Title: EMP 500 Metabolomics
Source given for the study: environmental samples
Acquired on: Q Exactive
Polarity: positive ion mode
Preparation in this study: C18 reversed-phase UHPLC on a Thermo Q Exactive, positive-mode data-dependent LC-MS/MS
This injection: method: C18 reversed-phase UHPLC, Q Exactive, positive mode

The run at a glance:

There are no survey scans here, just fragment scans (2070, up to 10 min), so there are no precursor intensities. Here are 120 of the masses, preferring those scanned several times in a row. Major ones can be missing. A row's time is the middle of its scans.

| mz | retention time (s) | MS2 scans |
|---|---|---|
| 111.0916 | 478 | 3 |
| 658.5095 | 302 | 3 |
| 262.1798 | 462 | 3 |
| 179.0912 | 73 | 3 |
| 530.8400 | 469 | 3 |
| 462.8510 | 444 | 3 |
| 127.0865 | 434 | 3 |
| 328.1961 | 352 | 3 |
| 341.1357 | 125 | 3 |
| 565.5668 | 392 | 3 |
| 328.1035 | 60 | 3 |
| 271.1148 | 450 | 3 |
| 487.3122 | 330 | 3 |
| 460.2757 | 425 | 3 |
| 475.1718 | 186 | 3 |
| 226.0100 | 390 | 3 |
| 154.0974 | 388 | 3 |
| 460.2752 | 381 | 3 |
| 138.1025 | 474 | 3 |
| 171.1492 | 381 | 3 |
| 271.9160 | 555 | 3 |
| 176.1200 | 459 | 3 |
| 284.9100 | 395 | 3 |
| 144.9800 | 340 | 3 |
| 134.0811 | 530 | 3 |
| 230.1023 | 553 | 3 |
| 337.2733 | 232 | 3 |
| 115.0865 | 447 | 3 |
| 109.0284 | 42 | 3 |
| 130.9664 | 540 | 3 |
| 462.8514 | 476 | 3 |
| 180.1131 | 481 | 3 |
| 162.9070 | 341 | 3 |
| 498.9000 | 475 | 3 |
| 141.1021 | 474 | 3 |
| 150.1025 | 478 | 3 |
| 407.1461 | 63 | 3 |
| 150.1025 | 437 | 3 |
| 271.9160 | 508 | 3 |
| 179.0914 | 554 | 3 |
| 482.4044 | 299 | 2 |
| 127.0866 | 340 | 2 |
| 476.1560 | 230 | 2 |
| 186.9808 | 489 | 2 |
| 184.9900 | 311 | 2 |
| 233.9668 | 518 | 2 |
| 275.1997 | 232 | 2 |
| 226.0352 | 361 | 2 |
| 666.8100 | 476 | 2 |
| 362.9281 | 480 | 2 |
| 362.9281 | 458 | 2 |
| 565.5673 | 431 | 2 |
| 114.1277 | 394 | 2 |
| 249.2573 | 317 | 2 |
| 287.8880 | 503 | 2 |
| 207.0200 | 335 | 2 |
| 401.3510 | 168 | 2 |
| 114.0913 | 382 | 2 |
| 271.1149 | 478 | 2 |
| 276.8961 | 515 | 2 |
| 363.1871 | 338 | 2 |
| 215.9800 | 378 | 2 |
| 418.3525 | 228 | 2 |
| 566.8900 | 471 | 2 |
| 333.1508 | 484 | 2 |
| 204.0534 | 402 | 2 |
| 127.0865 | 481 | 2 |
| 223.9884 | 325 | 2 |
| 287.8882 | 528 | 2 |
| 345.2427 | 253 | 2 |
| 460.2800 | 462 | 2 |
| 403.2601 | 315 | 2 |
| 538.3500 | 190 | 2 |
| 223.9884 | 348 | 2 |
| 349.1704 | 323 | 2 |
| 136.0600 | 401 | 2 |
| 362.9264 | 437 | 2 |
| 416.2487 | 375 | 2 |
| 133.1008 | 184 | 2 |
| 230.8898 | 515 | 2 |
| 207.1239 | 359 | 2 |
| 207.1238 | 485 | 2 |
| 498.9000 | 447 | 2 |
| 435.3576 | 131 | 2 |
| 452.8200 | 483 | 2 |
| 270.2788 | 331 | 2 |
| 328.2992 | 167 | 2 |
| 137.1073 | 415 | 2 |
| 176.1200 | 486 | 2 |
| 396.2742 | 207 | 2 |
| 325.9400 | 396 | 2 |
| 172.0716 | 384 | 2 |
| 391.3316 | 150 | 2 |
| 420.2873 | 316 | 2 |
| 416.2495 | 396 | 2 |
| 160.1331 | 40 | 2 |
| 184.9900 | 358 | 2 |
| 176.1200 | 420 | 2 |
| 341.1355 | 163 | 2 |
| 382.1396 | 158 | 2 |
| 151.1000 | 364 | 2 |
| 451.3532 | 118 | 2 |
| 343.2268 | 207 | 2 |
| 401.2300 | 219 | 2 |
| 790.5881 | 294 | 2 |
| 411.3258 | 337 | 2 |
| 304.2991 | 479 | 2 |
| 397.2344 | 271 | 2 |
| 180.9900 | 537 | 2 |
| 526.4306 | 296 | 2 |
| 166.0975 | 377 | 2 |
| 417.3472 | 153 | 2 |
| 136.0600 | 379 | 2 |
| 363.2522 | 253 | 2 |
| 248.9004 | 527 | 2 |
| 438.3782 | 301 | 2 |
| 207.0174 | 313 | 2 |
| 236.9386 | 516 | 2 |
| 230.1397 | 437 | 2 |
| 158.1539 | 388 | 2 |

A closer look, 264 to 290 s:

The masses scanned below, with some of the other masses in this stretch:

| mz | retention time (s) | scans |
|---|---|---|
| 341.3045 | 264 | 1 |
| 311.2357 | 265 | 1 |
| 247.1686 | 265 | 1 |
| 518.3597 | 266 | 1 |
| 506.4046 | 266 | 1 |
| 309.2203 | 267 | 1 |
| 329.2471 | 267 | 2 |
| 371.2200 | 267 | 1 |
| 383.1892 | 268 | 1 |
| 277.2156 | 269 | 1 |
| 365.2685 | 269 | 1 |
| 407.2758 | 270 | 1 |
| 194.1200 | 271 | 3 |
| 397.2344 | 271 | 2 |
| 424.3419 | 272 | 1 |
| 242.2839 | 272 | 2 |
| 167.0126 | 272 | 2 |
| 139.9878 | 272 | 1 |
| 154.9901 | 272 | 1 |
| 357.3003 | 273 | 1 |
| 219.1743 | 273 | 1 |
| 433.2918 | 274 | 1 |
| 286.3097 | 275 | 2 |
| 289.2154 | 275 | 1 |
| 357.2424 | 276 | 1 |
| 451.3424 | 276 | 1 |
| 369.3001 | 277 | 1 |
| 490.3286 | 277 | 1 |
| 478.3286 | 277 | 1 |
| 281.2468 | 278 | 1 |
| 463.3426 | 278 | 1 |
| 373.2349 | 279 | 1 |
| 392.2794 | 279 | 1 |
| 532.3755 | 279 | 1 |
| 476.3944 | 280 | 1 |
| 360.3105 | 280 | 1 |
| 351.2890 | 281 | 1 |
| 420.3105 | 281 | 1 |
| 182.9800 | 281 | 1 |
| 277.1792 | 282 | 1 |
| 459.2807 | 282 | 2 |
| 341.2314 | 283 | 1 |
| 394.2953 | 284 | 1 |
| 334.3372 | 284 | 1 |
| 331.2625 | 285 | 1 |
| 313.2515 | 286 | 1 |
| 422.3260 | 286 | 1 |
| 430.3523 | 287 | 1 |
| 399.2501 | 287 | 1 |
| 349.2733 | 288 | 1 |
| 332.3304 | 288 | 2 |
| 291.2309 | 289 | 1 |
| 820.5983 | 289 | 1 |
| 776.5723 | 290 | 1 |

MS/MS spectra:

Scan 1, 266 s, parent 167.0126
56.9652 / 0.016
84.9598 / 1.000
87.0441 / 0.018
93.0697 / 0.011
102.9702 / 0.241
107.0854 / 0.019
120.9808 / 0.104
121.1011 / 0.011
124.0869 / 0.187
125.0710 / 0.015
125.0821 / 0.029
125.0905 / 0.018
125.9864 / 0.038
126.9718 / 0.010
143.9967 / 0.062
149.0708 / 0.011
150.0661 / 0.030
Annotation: Likely calcium adduct ion: CaC5H7N2O2+. (p = 0.89)

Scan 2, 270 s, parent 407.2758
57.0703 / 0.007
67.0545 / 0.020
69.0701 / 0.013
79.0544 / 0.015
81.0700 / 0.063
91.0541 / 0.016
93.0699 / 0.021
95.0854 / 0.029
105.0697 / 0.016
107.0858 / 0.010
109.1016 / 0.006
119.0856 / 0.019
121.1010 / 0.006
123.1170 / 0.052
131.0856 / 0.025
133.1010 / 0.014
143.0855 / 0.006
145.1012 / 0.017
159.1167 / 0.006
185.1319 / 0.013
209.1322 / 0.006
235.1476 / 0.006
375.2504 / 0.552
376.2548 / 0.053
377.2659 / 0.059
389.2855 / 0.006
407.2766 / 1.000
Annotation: Ion formula probably C22H40NaO5+. (p = 0.57).
Peaks:
m/z 81.0700 C6H9+
m/z 95.0854 C7H11+
m/z 123.1170 C9H15+
m/z 131.0856 C10H11+
m/z 375.2504 C21H36NaO4+ (CH4O lost)
m/z 377.2659 C21H38NaO4+ (CH2O lost)
m/z 407.2766 precursor

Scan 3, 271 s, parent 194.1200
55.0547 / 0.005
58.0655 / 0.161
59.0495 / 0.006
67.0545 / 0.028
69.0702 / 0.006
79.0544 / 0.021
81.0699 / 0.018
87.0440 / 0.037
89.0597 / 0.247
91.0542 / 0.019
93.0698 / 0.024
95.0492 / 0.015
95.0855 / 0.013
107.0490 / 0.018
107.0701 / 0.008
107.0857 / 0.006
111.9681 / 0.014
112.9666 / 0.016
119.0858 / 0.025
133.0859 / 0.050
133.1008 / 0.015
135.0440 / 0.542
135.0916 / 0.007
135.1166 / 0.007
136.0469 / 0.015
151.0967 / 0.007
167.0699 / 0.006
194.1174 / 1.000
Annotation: Ion C11H16NO2+, likely [M+H]+ of C11H15NO2; structure open. (p = 0.81).
Possible structures for C11H15NO2 [M+H]+ (probability):
20% Butyl 4-aminobenzoate, CCCCOC(=O)c1ccc(N)cc1
4% pentyl pyridine-4-carboxylate, CCCCCOC(=O)c1ccncc1
76% none of these
Peaks:
m/z 58.0655 C3H8N+
m/z 67.0545 C5H7+
m/z 87.0440 C4H7O2+
m/z 93.0698 C7H9+
m/z 119.0858 C9H11+ (C2H5NO2 lost)
m/z 135.0440 C8H7O2+ (C3H9N lost)
m/z 194.1174 precursor

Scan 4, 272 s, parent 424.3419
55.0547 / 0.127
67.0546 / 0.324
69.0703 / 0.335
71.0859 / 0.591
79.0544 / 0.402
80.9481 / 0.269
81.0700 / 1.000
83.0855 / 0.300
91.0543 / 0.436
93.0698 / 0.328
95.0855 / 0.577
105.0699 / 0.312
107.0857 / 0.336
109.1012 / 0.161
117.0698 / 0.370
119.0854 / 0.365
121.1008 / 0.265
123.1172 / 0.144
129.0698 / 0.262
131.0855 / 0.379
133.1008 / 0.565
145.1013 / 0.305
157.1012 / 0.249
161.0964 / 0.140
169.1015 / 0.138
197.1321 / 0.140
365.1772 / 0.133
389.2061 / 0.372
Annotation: Ion formula probably C25H46NO4+. (p = 0.83).
Peaks:
m/z 55.0547 C4H7+
m/z 67.0546 C5H7+
m/z 69.0703 C5H9+
m/z 71.0859 C5H11+
m/z 79.0544 C6H7+
m/z 81.0700 C6H9+
m/z 83.0855 C6H11+
m/z 91.0543 C7H7+
m/z 93.0698 C7H9+
m/z 95.0855 C7H11+
m/z 105.0699 C8H9+
m/z 107.0857 C8H11+
m/z 109.1012 C8H13+
m/z 117.0698 C9H9+
m/z 119.0854 C9H11+
m/z 121.1008 C9H13+
m/z 123.1172 C9H15+
m/z 129.0698 C10H9+
m/z 131.0855 C10H11+
m/z 133.1008 C10H13+
m/z 145.1013 C11H13+
m/z 157.1012 C12H13+
m/z 161.0964 C11H13O+
m/z 169.1015 C13H13+
m/z 197.1321 C15H17+

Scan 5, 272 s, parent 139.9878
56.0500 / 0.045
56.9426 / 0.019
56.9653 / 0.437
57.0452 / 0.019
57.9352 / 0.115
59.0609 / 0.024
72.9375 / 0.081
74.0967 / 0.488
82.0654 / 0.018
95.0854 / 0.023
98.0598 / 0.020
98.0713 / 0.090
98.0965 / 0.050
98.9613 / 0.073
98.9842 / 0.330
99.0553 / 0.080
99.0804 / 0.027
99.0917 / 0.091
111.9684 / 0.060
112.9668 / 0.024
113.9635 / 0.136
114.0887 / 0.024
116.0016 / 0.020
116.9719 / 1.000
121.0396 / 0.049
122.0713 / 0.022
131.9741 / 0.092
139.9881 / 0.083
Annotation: Likely inorganic or metal-containing ion. (p = 0.80)

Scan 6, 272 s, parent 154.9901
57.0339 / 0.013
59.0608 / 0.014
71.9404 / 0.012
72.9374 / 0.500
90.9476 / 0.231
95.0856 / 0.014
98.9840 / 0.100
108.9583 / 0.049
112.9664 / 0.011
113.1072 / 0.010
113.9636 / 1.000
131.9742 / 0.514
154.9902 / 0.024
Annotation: Likely inorganic or metal-containing ion. (p = 0.80)

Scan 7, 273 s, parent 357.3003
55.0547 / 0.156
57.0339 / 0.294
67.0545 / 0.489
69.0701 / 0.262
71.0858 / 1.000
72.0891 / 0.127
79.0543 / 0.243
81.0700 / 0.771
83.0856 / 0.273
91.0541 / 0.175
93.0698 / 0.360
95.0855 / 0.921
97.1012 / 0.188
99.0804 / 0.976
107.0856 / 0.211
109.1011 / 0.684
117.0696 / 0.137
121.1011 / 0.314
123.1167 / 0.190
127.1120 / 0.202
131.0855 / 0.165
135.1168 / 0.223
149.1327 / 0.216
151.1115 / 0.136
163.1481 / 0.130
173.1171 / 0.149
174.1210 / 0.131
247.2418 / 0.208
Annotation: Ion C21H41O4+, likely [M+H]+ of C21H40O4; structure open. (p = 0.93).
Peaks:
m/z 55.0547 C4H7+
m/z 57.0339 C3H5O+
m/z 67.0545 C5H7+
m/z 69.0701 C5H9+
m/z 71.0858 C5H11+
m/z 79.0543 C6H7+
m/z 81.0700 C6H9+
m/z 83.0856 C6H11+
m/z 91.0541 C7H7+
m/z 93.0698 C7H9+
m/z 95.0855 C7H11+
m/z 97.1012 C7H13+
m/z 99.0804 C6H11O+
m/z 107.0856 C8H11+
m/z 109.1011 C8H13+
m/z 117.0696 C9H9+
m/z 121.1011 C9H13+
m/z 123.1167 C9H15+
m/z 127.1120 C8H15O+
m/z 131.0855 C10H11+
m/z 135.1168 C10H15+
m/z 149.1327 C11H17+
m/z 151.1115 C10H15O+
m/z 163.1481 C12H19+
m/z 173.1171 C9H17O3+
m/z 247.2418 C18H31+

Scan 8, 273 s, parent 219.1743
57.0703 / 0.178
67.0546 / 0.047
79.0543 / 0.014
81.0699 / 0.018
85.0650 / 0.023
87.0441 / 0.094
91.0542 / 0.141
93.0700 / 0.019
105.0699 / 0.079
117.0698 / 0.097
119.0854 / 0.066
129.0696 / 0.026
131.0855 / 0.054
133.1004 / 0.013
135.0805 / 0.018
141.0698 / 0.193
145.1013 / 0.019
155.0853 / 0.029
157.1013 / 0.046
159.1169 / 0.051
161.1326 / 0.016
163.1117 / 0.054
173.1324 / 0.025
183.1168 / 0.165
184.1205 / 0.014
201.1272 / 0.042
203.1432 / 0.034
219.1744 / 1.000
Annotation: Ion C15H23O+, likely [M+H]+ of C15H22O; structure open. (p = 0.89).
Possible structures for C15H22O [M+H]+ (probability):
15% 3,5-Di-tert-butylbenzaldehyde, CC(C)(C)c1cc(C=O)cc(C(C)(C)C)c1
85% none of these
Peaks:
m/z 57.0703 C4H9+
m/z 67.0546 C5H7+
m/z 79.0543 C6H7+
m/z 81.0699 C6H9+
m/z 85.0650 C5H9O+
m/z 91.0542 C7H7+
m/z 93.0700 C7H9+
m/z 105.0699 C8H9+
m/z 117.0698 C9H9+
m/z 119.0854 C9H11+
m/z 131.0855 C10H11+ (C5H12O lost)
m/z 133.1004 C10H13+ (C5H10O lost)
m/z 135.0805 C9H11O+ (C6H12 lost)
m/z 145.1013 C11H13+ (C4H10O lost)
m/z 157.1013 C12H13+
m/z 159.1169 C12H15+ (C3H8O lost)
m/z 161.1326 C12H17+ (C3H6O lost)
m/z 163.1117 C11H15O+ (C4H8 lost)
m/z 173.1324 C13H17+ (C2H6O lost)
m/z 203.1432 C14H19O+ (CH4 lost)
m/z 219.1744 precursor

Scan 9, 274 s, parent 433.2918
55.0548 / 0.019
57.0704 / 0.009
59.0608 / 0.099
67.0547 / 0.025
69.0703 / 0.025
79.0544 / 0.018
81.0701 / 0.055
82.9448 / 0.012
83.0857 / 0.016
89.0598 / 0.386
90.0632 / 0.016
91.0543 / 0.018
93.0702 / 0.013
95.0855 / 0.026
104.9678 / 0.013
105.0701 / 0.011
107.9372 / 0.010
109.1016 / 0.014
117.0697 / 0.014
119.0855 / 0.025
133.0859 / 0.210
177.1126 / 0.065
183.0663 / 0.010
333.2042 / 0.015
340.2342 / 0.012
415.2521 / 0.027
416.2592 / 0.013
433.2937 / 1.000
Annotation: Tentative formulas, best first: C24H42NaO5+ 0.09. Low-mass fragments fit 133.0859 C6H13O3+, 119.0855 C9H11+, 95.0855 C7H11+, 89.0598 C4H9O2+, 81.0701 C6H9+, 69.0703 C5H9+, 67.0547 C5H7+, 59.0608 C2H7N2+. Commonly read as 133.0859 (polyethylene glycol unit), 89.0598 (polyethylene glycol unit), though other structures fit.

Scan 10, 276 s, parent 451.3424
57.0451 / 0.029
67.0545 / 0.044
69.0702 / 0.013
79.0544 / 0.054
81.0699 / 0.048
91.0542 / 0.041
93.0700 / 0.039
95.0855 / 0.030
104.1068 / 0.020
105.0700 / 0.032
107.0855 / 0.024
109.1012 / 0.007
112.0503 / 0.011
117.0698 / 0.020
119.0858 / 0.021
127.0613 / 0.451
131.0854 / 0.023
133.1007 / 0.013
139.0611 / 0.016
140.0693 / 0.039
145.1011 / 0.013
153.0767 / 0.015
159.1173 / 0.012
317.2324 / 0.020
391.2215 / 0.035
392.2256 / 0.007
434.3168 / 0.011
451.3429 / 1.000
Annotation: Tentative formulas, best first: C28H43N4O+ 0.86. If right, neutral C28H42N4O, [M+H]+. If C28H43N4O+: fragments: 317.2324 C18H29N4O+, 131.0854 C10H11+, 127.0613 C4H7N4O+, 119.0858 C9H11+, 117.0698 C9H9+, 107.0855 C8H11+, 105.0700 C8H9+, 104.1068 C5H14NO+, 95.0855 C7H11+, 93.0700 C7H9+, 91.0542 C7H7+, 81.0699 C6H9+, 79.0544 C6H7+, 67.0545 C5H7+, 57.0451 C2H5N2+.

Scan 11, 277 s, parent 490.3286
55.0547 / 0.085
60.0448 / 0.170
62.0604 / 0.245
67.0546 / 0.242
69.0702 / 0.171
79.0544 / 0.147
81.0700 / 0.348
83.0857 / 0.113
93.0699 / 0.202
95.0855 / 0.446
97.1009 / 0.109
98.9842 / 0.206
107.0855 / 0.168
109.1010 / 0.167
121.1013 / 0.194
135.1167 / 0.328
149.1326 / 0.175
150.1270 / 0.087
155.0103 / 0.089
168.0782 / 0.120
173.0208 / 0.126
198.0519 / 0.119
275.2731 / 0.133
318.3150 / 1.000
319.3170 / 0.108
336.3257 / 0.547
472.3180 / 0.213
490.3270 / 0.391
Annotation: Ion C25H49NO6P+, likely [M+H]+ of C25H48NO6P; structure open. (p = 0.89).
Possible structures for C25H48NO6P [M+H]+ (probability):
6% CCCCCC=CCC=CCC=CCCCCCCCNCCOP(=O)(O)OCC(O)CO (in silico)
94% none of these
Peaks:
m/z 55.0547 C4H7+
m/z 60.0448 C2H6NO+
m/z 62.0604 C2H8NO+
m/z 67.0546 C5H7+
m/z 69.0702 C5H9+
m/z 79.0544 C6H7+
m/z 81.0700 C6H9+
m/z 83.0857 C6H11+
m/z 93.0699 C7H9+
m/z 95.0855 C7H11+
m/z 97.1009 C7H13+
m/z 98.9842 H4O4P+
m/z 107.0855 C8H11+
m/z 109.1010 C8H13+
m/z 121.1013 C9H13+
m/z 135.1167 C10H15+
m/z 149.1326 C11H17+
m/z 150.1270 C10H16N+
m/z 155.0103 C3H8O5P+
m/z 168.0782 C5H15NO3P+
m/z 173.0208 C3H10O6P+
m/z 198.0519 C5H13NO5P+
m/z 275.2731 C20H35+
m/z 318.3150 C22H40N+
m/z 336.3257 C22H42NO+
m/z 472.3180 C25H47NO5P+ (H2O lost)
m/z 490.3270 precursor

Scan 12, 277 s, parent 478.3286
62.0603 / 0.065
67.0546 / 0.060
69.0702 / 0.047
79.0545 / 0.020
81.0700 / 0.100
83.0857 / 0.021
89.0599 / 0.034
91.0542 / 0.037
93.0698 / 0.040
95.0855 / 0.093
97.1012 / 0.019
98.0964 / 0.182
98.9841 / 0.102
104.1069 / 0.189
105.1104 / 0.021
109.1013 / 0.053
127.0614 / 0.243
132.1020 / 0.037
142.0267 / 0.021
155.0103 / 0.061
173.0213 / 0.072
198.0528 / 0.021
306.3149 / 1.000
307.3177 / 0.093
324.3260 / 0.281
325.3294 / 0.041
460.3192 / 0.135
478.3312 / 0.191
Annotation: Probably LPE O-19:2, C24H48NO6P, as [M+H]+. (p = 0.76).
Peaks:
m/z 62.0603 C2H8NO+
m/z 67.0546 C5H7+
m/z 69.0702 C5H9+
m/z 81.0700 C6H9+
m/z 95.0855 C7H11+
m/z 98.0964 C6H12N+
m/z 98.9841 H4O4P+
m/z 104.1069 C5H14NO+
m/z 109.1013 C8H13+
m/z 155.0103 C3H8O5P+
m/z 173.0213 C3H10O6P+
m/z 306.3149 C21H40N+
m/z 324.3260 C21H42NO+
m/z 460.3192 C24H47NO5P+ (H2O lost)
m/z 478.3312 precursor

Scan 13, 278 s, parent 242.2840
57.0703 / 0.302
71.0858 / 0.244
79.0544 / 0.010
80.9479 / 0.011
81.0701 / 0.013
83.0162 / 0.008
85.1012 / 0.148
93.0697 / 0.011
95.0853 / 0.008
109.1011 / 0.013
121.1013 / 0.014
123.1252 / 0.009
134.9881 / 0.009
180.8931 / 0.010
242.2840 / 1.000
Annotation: Ion formula C16H36N+; adduct and structure open. (p = 1.00).
Peaks:
m/z 57.0703 C4H9+
m/z 71.0858 C5H11+
m/z 85.1012 C6H13+
m/z 242.2840 precursor

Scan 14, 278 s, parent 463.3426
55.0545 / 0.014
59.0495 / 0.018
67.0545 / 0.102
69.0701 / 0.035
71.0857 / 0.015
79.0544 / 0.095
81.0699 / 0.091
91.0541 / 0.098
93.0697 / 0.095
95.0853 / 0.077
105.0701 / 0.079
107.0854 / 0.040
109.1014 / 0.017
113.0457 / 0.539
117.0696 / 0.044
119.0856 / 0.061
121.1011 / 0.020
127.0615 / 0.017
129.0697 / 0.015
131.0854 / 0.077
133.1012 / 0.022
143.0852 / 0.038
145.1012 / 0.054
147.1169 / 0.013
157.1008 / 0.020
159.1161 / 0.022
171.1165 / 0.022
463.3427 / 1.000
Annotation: Tentative formulas, best first: C29H43N4O+ 0.28. Low-mass fragments fit 145.1012 C11H13+, 143.0852 C11H11+, 131.0854 C10H11+, 119.0856 C9H11+, 117.0696 C9H9+, 107.0854 C8H11+, 105.0701 C8H9+, 95.0853 C7H11+, 93.0697 C7H9+, 91.0541 C7H7+, 81.0699 C6H9+, 79.0544 C6H7+, 69.0701 C5H9+, 67.0545 C5H7+. Commonly read as 91.0541 (benzyl or tropylium), though other structures fit.

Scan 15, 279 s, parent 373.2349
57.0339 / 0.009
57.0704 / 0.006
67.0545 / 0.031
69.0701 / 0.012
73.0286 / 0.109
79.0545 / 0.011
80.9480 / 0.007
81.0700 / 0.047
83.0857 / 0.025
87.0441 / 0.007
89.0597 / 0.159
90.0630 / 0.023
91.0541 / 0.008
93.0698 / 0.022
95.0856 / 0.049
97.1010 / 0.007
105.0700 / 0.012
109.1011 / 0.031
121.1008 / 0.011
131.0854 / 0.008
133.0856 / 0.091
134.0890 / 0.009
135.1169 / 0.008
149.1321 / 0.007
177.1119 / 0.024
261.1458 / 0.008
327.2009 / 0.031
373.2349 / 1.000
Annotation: Ion C21H34NaO4+, likely [M+Na]+ of C21H34O4; structure open. This ion alone may not settle the call. (p = 0.80).
Peaks:
m/z 57.0339 C3H5O+
m/z 57.0704 C4H9+
m/z 67.0545 C5H7+
m/z 69.0701 C5H9+
m/z 73.0286 C3H5O2+
m/z 79.0545 C6H7+
m/z 81.0700 C6H9+
m/z 83.0857 C6H11+
m/z 87.0441 C4H7O2+
m/z 91.0541 C7H7+
m/z 93.0698 C7H9+
m/z 95.0856 C7H11+
m/z 97.1010 C7H13+
m/z 105.0700 C8H9+
m/z 109.1011 C8H13+
m/z 121.1008 C9H13+
m/z 131.0854 C10H11+
m/z 135.1169 C10H15+
m/z 149.1321 C11H17+
m/z 261.1458 C14H22NaO3+
m/z 373.2349 precursor

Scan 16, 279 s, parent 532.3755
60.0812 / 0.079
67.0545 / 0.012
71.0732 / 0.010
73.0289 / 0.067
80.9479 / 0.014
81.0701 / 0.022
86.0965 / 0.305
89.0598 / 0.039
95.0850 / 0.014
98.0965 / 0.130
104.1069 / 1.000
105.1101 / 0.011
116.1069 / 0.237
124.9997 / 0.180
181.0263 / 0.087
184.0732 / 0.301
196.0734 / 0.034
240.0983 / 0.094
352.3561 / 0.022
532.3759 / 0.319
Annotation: A weak lead: LPC O-20:3, C28H54NO6P, [M+H]+. (p = 0.77).
Peaks:
m/z 60.0812 C3H10N+
m/z 73.0289 C3H5O2+
m/z 86.0965 C5H12N+
m/z 98.0965 C6H12N+
m/z 104.1069 C5H14NO+
m/z 116.1069 C6H14NO+
m/z 124.9997 C2H6O4P+
m/z 181.0263 C5H10O5P+
m/z 184.0732 C5H15NO4P+
m/z 532.3759 precursor

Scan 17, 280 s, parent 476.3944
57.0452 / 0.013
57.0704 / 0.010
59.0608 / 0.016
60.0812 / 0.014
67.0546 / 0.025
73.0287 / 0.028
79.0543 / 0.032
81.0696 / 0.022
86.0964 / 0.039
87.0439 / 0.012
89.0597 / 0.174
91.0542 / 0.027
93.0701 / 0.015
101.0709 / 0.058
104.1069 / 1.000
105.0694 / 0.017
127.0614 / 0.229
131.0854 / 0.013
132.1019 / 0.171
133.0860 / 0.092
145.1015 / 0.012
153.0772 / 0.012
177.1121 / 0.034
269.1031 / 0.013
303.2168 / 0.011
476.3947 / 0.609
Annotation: Tentative formulas, best first: C26H54NO6+ 0.51. Low-mass fragments fit 133.0860 C6H13O3+, 132.1019 C6H14NO2+, 104.1069 C5H14NO+, 89.0597 C4H9O2+. Commonly read as 104.1069 (choline), 89.0597 (polyethylene glycol unit), though other structures fit.

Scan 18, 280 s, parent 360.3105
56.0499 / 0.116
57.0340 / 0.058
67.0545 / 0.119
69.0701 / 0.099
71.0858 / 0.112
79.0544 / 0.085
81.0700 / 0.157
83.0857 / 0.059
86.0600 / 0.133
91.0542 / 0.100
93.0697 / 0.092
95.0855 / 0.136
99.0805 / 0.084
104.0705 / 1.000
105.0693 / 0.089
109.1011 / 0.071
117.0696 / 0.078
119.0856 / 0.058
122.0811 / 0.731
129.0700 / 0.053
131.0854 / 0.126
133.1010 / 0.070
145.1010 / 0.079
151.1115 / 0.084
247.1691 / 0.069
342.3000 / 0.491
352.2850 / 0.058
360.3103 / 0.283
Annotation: Ion formula C20H42NO4+; adduct and structure open. This scan alone may not settle the call. (p = 0.95).
Peaks:
m/z 56.0499 C3H6N+
m/z 57.0340 C3H5O+
m/z 67.0545 C5H7+
m/z 69.0701 C5H9+
m/z 71.0858 C5H11+
m/z 79.0544 C6H7+
m/z 81.0700 C6H9+
m/z 83.0857 C6H11+
m/z 86.0600 C4H8NO+
m/z 91.0542 C7H7+
m/z 93.0697 C7H9+
m/z 95.0855 C7H11+
m/z 99.0805 C6H11O+
m/z 104.0705 C4H10NO2+
m/z 105.0693 C8H9+
m/z 109.1011 C8H13+
m/z 117.0696 C9H9+
m/z 119.0856 C9H11+
m/z 122.0811 C4H12NO3+
m/z 129.0700 C10H9+
m/z 131.0854 C10H11+
m/z 133.1010 C10H13+
m/z 145.1010 C11H13+
m/z 151.1115 C10H15O+
m/z 342.3000 C20H40NO3+ (H2O lost)
m/z 360.3103 precursor

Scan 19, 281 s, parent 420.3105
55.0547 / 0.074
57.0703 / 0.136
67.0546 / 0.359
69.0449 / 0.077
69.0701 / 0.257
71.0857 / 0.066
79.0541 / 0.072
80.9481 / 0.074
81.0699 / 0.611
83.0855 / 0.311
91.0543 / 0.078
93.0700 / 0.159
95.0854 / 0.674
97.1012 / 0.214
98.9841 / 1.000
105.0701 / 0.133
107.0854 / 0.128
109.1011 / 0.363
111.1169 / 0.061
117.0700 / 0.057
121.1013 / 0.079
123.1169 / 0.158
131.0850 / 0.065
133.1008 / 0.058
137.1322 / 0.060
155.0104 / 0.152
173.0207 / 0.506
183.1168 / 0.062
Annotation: Ion formula C25H42NO4+; adduct and structure open. This scan alone may not settle the call. (p = 0.95).
Peaks:
m/z 55.0547 C4H7+
m/z 57.0703 C4H9+
m/z 67.0546 C5H7+
m/z 69.0701 C5H9+
m/z 71.0857 C5H11+
m/z 79.0541 C6H7+
m/z 81.0699 C6H9+
m/z 83.0855 C6H11+
m/z 91.0543 C7H7+
m/z 93.0700 C7H9+
m/z 95.0854 C7H11+
m/z 97.1012 C7H13+
m/z 105.0701 C8H9+
m/z 107.0854 C8H11+
m/z 109.1011 C8H13+
m/z 111.1169 C8H15+
m/z 117.0700 C9H9+
m/z 121.1013 C9H13+
m/z 123.1169 C9H15+
m/z 131.0850 C10H11+
m/z 133.1008 C10H13+
m/z 137.1322 C10H17+
m/z 183.1168 C14H15+

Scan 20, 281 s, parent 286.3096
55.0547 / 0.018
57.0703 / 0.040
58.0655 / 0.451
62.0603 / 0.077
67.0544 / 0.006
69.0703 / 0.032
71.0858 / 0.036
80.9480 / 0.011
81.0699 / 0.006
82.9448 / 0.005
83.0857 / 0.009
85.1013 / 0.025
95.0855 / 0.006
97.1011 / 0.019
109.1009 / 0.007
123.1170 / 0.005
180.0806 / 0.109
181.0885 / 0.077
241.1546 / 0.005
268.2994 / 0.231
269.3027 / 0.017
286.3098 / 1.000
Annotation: Ion formula probably C18H40NO+. (p = 0.58).
Peaks:
m/z 57.0703 C4H9+
m/z 58.0655 C3H8N+
m/z 62.0603 C2H8NO+
m/z 69.0703 C5H9+
m/z 71.0858 C5H11+
m/z 85.1013 C6H13+
m/z 97.1011 C7H13+
m/z 268.2994 C18H38N+ (H2O lost)
m/z 286.3098 precursor

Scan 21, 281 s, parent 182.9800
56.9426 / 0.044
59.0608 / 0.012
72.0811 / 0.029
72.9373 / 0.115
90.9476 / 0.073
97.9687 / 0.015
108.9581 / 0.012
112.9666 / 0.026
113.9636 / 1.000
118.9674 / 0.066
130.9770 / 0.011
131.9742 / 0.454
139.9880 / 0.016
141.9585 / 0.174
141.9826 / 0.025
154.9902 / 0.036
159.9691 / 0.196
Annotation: Likely inorganic or metal-containing ion. (p = 0.80)

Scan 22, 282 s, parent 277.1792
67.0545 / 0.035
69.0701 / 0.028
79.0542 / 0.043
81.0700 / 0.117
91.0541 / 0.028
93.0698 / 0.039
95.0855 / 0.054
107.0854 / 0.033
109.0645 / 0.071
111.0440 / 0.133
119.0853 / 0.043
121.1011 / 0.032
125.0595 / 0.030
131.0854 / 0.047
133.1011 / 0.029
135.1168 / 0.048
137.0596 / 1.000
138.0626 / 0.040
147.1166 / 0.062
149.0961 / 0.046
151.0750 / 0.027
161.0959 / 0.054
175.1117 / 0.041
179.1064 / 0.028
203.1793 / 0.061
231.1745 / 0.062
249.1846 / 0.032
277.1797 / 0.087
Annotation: Ion formula C17H25O3+; adduct and structure open. (p = 1.00).
Peaks:
m/z 79.0542 C6H7+
m/z 81.0700 C6H9+
m/z 95.0855 C7H11+
m/z 109.0645 C7H9O+
m/z 111.0440 C6H7O2+
m/z 119.0853 C9H11+
m/z 131.0854 C10H11+
m/z 135.1168 C10H15+
m/z 137.0596 C8H9O2+
m/z 147.1166 C11H15+
m/z 149.0961 C10H13O+
m/z 161.0959 C11H13O+
m/z 175.1117 C12H15O+
m/z 203.1793 C15H23+ (C2H2O3 lost)
m/z 231.1745 C16H23O+ (CH2O2 lost)
m/z 277.1797 precursor

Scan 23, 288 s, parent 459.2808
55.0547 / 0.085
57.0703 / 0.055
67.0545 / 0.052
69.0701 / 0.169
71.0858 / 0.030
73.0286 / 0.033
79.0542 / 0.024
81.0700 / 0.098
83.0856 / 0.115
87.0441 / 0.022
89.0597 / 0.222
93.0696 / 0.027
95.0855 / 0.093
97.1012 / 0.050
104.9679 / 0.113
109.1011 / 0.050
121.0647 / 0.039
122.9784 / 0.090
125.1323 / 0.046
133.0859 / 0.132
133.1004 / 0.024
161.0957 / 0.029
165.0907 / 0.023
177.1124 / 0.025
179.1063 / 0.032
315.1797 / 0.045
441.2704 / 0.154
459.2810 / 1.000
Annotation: [M+H]+ of C20H42O11, probably decaethylene glycol, OCCOCCOCCOCCOCCOCCOCCOCCOCCOCCO. This scan alone may not settle the call. (p = 0.77).
Possible structures for C20H42O11 [M+H]+ (probability):
77% decaethylene glycol, OCCOCCOCCOCCOCCOCCOCCOCCOCCOCCO
23% none of these
Peaks:
m/z 55.0547 C4H7+
m/z 57.0703 C4H9+
m/z 67.0545 C5H7+
m/z 69.0701 C5H9+
m/z 71.0858 C5H11+
m/z 73.0286 C3H5O2+
m/z 79.0542 C6H7+
m/z 81.0700 C6H9+
m/z 83.0856 C6H11+
m/z 87.0441 C4H7O2+
m/z 89.0597 C4H9O2+ from *CCOCCO
m/z 93.0696 C7H9+
m/z 95.0855 C7H11+
m/z 97.1012 C7H13+
m/z 109.1011 C8H13+
m/z 121.0647 C8H9O+
m/z 125.1323 C9H17+
m/z 133.0859 C6H13O3+ from *CCOCCOCCO
m/z 133.1004 C10H13+
m/z 161.0957 C11H13O+
m/z 165.0907 C10H13O2+
m/z 177.1124 C8H17O4+ from *CCOCCOCCOCCO
m/z 179.1063 C11H15O2+
m/z 441.2704 C20H41O10+ (H2O lost)
m/z 459.2810 precursor

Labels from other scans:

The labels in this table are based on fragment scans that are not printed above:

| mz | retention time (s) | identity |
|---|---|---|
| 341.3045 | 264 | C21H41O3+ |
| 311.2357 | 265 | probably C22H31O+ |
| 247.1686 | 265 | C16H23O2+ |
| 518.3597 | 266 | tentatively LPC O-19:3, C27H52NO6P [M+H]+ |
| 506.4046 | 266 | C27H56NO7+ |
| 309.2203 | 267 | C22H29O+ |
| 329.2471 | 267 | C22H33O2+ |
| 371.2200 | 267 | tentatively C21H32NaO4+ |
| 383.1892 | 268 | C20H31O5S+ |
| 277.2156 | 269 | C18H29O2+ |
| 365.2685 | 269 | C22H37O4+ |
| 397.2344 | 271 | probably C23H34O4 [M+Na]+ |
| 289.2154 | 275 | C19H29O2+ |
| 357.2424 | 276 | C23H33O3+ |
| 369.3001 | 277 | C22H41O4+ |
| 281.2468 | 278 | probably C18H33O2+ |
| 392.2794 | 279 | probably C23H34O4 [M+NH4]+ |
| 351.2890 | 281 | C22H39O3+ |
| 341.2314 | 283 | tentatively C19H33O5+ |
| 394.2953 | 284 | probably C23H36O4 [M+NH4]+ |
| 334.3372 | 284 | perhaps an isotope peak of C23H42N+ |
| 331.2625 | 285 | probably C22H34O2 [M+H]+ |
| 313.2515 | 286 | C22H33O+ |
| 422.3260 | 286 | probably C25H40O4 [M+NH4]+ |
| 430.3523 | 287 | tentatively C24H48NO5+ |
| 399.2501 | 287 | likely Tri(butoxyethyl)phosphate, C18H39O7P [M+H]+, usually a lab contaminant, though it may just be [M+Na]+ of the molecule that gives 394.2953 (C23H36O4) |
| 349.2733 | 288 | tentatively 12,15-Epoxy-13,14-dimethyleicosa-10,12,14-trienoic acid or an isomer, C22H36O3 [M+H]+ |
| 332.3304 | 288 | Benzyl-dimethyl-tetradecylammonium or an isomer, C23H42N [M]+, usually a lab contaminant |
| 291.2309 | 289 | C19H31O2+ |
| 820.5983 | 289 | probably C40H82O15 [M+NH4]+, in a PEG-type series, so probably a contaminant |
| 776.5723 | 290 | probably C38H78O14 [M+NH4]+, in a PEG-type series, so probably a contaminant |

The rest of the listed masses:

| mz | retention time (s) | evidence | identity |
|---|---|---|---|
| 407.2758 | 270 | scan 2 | tentatively C22H40NaO5+ |
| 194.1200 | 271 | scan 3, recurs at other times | probably C11H15NO2 [M+H]+ (perhaps background, or a peak's tail) |
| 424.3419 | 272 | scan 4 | tentatively C25H46NO4+ |
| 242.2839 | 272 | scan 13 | C16H36N+ |
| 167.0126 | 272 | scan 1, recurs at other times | probably a calcium adduct ion (perhaps background, or a peak's tail) |
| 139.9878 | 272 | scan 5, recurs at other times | probably an inorganic or metal-containing ion (perhaps background, or a peak's tail) |
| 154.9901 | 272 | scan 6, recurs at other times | probably an inorganic or metal-containing ion (perhaps background, or a peak's tail) |
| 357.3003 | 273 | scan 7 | probably C21H40O4 [M+H]+ |
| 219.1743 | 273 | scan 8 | probably C15H22O [M+H]+ |
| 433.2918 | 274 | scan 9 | unlabelled |
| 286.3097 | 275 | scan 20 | tentatively C18H40NO+ |
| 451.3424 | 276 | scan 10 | unlabelled |
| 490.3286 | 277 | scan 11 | probably C25H48NO6P [M+H]+ |
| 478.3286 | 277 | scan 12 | likely LPE O-19:2, C24H48NO6P [M+H]+ |
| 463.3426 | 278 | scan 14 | unlabelled |
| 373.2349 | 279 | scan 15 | probably C21H34O4 [M+Na]+ |
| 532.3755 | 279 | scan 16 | tentatively LPC O-20:3, C28H54NO6P [M+H]+ |
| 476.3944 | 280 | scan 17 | unlabelled |
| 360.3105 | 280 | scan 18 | probably C20H42NO4+ |
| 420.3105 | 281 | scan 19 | probably C25H42NO4+ |
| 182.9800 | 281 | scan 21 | probably an inorganic or metal-containing ion |
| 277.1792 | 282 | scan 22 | C17H25O3+ |
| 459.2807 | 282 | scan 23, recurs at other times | likely decaethylene glycol, C20H42O11 [M+H]+, usually a lab contaminant (perhaps background, or a peak's tail) |